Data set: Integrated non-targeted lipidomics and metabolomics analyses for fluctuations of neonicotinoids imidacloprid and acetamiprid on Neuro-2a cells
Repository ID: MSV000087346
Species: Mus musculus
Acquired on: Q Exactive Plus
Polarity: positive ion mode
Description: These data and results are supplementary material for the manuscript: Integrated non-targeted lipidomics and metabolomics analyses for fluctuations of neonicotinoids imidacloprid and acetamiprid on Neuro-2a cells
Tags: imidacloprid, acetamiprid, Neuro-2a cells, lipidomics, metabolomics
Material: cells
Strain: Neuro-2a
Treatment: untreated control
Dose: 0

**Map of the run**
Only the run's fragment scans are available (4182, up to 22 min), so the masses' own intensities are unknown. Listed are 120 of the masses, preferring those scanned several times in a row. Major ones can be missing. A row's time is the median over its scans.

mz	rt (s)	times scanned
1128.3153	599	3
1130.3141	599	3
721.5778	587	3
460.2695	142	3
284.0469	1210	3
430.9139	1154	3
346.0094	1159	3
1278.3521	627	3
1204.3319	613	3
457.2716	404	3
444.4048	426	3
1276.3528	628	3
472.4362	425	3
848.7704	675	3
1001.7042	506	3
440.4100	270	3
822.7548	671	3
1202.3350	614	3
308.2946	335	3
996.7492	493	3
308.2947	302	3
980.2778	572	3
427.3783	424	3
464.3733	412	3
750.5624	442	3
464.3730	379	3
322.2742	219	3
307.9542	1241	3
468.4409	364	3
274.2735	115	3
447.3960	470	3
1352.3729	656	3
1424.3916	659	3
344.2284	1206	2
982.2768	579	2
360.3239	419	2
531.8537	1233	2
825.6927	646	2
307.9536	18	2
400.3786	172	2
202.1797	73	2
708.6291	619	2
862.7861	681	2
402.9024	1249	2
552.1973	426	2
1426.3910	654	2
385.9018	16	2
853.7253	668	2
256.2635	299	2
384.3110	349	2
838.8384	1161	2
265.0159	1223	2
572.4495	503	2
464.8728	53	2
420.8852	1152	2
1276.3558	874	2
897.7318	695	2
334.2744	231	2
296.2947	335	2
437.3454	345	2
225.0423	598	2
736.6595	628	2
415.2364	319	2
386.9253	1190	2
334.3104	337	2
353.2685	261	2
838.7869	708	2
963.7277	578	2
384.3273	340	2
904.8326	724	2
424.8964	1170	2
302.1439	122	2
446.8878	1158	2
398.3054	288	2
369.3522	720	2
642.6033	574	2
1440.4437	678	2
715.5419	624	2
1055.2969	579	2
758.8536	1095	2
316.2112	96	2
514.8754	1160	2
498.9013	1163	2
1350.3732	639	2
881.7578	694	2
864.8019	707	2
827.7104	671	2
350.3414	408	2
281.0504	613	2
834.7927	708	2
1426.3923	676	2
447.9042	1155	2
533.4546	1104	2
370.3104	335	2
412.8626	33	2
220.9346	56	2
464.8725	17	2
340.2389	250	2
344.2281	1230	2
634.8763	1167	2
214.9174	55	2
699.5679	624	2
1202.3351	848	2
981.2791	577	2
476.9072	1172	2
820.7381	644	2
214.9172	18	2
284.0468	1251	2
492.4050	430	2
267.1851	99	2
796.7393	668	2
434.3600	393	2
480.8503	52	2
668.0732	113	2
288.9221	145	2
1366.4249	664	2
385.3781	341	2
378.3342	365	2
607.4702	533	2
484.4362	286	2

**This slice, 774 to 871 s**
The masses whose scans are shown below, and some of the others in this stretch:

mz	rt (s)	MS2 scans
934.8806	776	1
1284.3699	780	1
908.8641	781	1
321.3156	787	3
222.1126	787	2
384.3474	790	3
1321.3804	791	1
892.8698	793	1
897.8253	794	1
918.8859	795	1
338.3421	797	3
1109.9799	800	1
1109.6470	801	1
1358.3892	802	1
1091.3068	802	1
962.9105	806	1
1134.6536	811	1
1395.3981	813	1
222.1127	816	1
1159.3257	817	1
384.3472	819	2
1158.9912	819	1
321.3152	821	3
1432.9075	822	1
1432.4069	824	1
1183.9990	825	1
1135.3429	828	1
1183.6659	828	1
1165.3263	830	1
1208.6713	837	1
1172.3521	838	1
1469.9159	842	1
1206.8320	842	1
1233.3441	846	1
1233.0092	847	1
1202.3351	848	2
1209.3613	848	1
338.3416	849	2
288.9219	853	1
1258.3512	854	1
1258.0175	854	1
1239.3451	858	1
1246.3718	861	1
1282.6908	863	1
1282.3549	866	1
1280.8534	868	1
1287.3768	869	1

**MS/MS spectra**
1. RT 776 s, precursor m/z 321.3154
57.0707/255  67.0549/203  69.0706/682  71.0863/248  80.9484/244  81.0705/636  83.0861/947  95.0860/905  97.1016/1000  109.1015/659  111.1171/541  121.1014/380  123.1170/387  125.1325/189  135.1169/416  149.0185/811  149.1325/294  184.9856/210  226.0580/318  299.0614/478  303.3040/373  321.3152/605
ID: Peaks explained: 97.1016 C7H13+, 95.0860 C7H11+, 83.0861 C6H11+, 69.0706 C5H9+. Composition C22H41O+; not identified further. (p = 0.99)

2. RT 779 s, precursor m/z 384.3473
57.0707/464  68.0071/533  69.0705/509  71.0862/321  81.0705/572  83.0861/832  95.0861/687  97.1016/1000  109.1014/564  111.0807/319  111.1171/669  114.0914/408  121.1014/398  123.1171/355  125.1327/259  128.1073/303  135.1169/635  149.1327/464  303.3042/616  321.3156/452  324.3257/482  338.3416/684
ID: C23H46NO3+; most likely C23H45NO3 as [M+H]+. No structure assigned. (p = 0.94).
Chance of each structure for C23H45NO3 [M+H]+: 23-amino-23-oxotricosanoic acid, NC(=O)CCCCCCCCCCCCCCCCCCCCCC(=O)O 0.14; other 0.86

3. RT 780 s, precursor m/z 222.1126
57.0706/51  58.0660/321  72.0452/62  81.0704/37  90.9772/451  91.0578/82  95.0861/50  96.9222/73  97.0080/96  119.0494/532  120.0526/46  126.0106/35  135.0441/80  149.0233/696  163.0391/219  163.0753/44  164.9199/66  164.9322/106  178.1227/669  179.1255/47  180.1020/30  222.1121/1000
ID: Fragments: 178.1227 C11H16NO+, 163.0391 C9H7O3+, 149.0233 C8H5O3+, 135.0441 C8H7O2+, 119.0494 C8H7O+, 58.0660 C3H8N+. Composition C12H16NO3+; not identified further. (p = 1.00).
Chance of each structure for C12H16NO3 [M]+: C[N+](C)(C)CC(=O)c1ccc(C(=O)O)cc1 (in silico) 0.09; C[N+](C)(C)C(C(=O)O)C(=O)c1ccccc1 (in silico) 0.07; other 0.84

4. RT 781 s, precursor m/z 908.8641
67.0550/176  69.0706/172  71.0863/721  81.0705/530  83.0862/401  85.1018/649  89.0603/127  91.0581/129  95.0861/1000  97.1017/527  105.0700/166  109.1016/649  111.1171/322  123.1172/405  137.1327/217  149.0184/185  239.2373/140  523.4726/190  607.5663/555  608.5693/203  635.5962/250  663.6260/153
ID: Lipid: TG 54:0 (C57H110O6, [M+NH4]+). Only the total of carbons and double bonds is known.

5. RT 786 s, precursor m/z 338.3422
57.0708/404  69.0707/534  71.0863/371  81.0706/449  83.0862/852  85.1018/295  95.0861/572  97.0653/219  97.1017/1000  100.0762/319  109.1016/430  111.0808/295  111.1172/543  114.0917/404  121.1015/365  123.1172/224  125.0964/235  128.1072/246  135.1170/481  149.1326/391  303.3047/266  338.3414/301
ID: Assigned ions: 97.1017 C7H13+, 83.0862 C6H11+. Composition C22H44NO+; not identified further. (p = 0.97)

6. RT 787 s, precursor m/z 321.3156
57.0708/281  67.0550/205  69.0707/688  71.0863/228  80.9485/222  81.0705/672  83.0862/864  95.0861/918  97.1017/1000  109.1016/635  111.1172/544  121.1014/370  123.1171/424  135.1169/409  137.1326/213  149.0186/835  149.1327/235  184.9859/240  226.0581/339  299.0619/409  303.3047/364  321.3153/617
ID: Composition C22H41O+; not identified further. (p = 0.99)

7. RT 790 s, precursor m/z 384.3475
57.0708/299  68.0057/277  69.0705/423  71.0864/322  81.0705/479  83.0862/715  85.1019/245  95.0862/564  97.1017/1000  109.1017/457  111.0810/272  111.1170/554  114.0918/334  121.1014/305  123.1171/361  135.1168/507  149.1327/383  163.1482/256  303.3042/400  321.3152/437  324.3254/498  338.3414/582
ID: Assigned product ions: 338.3414 C22H44NO+, 135.1168 C10H15+, 111.1170 C8H15+, 97.1017 C7H13+, 95.0862 C7H11+, 83.0862 C6H11+. C23H46NO3+; most likely C23H45NO3 as [M+H]+. No structure assigned. (p = 0.93).
Chance of each structure for C23H45NO3 [M+H]+: 23-amino-23-oxotricosanoic acid, NC(=O)CCCCCCCCCCCCCCCCCCCCCC(=O)O 0.14; other 0.86

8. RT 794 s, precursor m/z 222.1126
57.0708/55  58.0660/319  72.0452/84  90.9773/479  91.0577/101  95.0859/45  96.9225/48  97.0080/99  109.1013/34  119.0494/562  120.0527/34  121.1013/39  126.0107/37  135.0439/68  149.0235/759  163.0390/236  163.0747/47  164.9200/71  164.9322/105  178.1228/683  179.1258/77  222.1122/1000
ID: Fragments: 178.1228 C11H16NO+, 149.0235 C8H5O3+, 119.0494 C8H7O+, 58.0660 C3H8N+. Composition C12H16NO3+; not identified further. (p = 1.00).
Chance of each structure for C12H16NO3 [M]+: C[N+](C)(C)CC(=O)c1ccc(C(=O)O)cc1 (in silico) 0.09; C[N+](C)(C)C(C(=O)O)C(=O)c1ccccc1 (in silico) 0.07; other 0.84

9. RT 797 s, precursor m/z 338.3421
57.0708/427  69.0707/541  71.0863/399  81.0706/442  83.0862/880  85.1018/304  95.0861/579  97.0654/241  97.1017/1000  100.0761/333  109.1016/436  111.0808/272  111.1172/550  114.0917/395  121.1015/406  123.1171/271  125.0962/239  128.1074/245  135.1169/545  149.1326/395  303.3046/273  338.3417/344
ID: Assigned product ions: 97.1017 C7H13+, 83.0862 C6H11+. Composition C22H44NO+; not identified further. (p = 0.95)

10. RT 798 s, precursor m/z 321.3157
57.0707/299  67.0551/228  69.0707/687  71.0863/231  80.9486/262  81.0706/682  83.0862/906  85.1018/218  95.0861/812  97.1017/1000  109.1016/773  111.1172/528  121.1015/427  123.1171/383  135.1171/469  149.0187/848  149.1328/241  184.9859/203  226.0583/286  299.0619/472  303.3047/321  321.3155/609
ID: Peaks explained: 97.1017 C7H13+, 95.0861 C7H11+, 83.0862 C6H11+. Composition C22H41O+; not identified further. (p = 0.99)

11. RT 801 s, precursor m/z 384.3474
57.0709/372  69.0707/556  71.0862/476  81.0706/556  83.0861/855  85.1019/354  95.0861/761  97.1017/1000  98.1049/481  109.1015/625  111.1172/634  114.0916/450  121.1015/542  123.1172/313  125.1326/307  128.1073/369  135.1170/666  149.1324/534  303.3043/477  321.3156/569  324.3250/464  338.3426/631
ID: C23H46NO3+; most likely C23H45NO3 as [M+H]+. No structure assigned. (p = 0.96)

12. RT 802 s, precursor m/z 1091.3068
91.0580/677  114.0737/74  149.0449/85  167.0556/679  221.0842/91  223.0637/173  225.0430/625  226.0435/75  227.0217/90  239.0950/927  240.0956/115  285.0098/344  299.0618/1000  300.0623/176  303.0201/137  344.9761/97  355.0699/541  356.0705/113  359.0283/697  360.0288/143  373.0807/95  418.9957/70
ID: Reads as siloxane background ion. (p = 0.95)

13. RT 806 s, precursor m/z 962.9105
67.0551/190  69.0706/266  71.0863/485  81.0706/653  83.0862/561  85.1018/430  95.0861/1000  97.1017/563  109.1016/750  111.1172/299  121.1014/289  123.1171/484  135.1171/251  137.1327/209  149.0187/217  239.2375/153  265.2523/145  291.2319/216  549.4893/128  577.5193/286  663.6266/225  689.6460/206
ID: Peaks explained: 109.1016 C8H13+, 95.0861 C7H11+. Lipid: TG 58:1 (C61H116O6, [M+NH4]+).

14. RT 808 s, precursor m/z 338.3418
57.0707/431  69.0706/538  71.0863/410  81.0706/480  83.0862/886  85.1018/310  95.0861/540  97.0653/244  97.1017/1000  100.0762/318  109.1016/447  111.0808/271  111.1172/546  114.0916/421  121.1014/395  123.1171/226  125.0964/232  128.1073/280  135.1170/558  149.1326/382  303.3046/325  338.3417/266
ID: Assigned ions: 135.1170 C10H15+, 111.1172 C8H15+, 97.1017 C7H13+, 95.0861 C7H11+, 83.0862 C6H11+, 69.0706 C5H9+. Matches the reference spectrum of FA 22:1 amide: C22H43NO, ion [M+H]+. Double-bond position and branching are not determined.

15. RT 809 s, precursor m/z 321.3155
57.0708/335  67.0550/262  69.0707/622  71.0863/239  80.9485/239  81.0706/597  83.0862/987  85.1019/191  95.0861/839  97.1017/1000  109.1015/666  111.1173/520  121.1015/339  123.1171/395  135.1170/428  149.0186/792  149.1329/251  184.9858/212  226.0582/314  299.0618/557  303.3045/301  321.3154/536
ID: Composition C22H41O+; not identified further. (p = 0.99)

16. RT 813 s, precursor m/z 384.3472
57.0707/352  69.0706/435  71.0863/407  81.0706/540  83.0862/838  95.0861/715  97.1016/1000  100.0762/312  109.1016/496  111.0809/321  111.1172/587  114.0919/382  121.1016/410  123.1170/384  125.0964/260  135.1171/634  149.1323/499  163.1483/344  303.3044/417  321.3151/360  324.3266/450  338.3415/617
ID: Fragment formulas: 97.1016 C7H13+, 95.0861 C7H11+, 83.0862 C6H11+. C23H46NO3+; most likely C23H45NO3 as [M+H]+. No structure assigned. (p = 0.96)

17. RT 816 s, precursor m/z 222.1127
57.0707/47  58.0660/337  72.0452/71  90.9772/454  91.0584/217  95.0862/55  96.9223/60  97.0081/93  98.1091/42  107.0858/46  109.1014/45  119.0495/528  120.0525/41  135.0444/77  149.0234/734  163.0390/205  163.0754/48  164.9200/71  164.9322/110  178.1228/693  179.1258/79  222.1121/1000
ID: Composition C12H16NO3+; not identified further. (p = 1.00).
Chance of each structure for C12H16NO3 [M]+: C[N+](C)(C)CC(=O)c1ccc(C(=O)O)cc1 (in silico) 0.09; C[N+](C)(C)C(C(=O)O)C(=O)c1ccccc1 (in silico) 0.07; other 0.84

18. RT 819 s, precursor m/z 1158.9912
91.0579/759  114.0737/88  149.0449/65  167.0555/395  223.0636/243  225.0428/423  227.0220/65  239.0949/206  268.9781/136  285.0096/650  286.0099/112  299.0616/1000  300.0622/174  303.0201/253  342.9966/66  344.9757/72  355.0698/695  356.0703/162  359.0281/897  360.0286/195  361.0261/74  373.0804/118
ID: Reads as siloxane background ion. (p = 0.95)

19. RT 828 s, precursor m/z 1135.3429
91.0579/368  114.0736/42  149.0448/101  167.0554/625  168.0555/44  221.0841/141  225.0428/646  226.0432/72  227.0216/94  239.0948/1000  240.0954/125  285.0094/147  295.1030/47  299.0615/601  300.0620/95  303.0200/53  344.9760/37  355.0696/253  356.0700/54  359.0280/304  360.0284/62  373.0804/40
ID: Reads as siloxane background ion. (p = 0.95)

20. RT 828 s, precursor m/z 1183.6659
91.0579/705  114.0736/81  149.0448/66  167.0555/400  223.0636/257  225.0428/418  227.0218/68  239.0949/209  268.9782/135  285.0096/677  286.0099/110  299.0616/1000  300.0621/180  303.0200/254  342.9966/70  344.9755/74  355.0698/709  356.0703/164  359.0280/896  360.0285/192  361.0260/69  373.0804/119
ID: Reads as siloxane background ion. (p = 0.95)

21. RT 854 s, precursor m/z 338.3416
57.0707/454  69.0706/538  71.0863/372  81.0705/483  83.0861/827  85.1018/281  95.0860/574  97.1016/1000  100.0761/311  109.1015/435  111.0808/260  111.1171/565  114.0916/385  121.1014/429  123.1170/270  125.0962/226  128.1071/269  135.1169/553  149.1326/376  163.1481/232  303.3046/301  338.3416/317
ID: Fragments: 111.1171 C8H15+, 97.1016 C7H13+, 95.0860 C7H11+, 83.0861 C6H11+. C22H44NO+; most likely C22H43NO as [M+H]+. No structure assigned. (p = 0.87)

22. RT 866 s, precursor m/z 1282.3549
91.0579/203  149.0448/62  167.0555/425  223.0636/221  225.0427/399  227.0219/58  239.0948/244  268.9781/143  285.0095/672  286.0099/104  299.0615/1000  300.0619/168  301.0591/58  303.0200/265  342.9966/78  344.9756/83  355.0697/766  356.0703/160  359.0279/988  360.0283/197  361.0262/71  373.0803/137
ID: Reads as siloxane background ion. (p = 0.95)

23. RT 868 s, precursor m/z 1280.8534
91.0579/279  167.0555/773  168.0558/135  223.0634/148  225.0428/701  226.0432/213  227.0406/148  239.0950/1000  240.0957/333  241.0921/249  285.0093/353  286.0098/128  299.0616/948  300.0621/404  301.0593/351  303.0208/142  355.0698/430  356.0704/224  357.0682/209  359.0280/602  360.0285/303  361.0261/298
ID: Reads as siloxane background ion. (p = 0.95)

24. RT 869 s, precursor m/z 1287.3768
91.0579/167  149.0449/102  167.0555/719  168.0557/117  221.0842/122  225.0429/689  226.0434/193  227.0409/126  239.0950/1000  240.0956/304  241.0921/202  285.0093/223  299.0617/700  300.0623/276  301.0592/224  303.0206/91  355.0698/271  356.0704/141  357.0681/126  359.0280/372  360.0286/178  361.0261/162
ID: Reads as siloxane background ion. (p = 0.95)

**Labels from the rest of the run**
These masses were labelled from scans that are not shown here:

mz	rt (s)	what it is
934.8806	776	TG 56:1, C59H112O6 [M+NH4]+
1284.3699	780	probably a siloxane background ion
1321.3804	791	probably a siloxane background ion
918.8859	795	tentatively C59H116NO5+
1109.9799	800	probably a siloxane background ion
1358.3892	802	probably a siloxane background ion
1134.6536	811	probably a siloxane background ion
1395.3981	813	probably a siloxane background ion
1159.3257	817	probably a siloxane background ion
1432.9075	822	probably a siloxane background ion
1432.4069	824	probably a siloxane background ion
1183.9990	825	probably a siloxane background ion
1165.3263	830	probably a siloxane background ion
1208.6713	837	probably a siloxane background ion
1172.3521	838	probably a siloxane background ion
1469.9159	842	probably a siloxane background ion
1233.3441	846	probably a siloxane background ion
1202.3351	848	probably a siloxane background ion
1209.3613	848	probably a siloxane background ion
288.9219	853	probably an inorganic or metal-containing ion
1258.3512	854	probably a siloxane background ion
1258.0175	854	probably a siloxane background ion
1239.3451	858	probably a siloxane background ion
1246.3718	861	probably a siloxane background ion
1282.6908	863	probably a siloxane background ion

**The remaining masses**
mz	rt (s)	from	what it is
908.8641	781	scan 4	TG 54:0, C57H110O6 [M+NH4]+
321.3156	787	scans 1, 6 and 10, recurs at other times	C22H41O+ (perhaps background, or a peak's tail)
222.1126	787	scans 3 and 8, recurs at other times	C12H16NO3+ (perhaps background, or a peak's tail)
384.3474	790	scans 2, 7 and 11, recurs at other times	probably C23H45NO3 [M+H]+ (perhaps background, or a peak's tail)
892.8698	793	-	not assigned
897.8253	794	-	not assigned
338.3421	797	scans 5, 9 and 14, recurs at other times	putatively FA 22:1 amide, C22H43NO [M+H]+, usually a lab contaminant (perhaps background, or a peak's tail)
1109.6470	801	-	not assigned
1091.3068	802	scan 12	probably a siloxane background ion
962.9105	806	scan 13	TG 58:1, C61H116O6 [M+NH4]+
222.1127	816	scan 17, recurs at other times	C12H16NO3+ (perhaps background, or a peak's tail)
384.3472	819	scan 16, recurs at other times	probably C23H45NO3 [M+H]+ (perhaps background, or a peak's tail)
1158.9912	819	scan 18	probably a siloxane background ion
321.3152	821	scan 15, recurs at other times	C22H41O+ (perhaps background, or a peak's tail)
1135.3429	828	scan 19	probably a siloxane background ion
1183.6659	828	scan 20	probably a siloxane background ion
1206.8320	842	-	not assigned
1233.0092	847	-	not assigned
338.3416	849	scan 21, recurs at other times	probably C22H43NO [M+H]+ (perhaps background, or a peak's tail)
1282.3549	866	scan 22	probably a siloxane background ion
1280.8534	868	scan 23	probably a siloxane background ion
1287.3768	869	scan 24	probably a siloxane background ion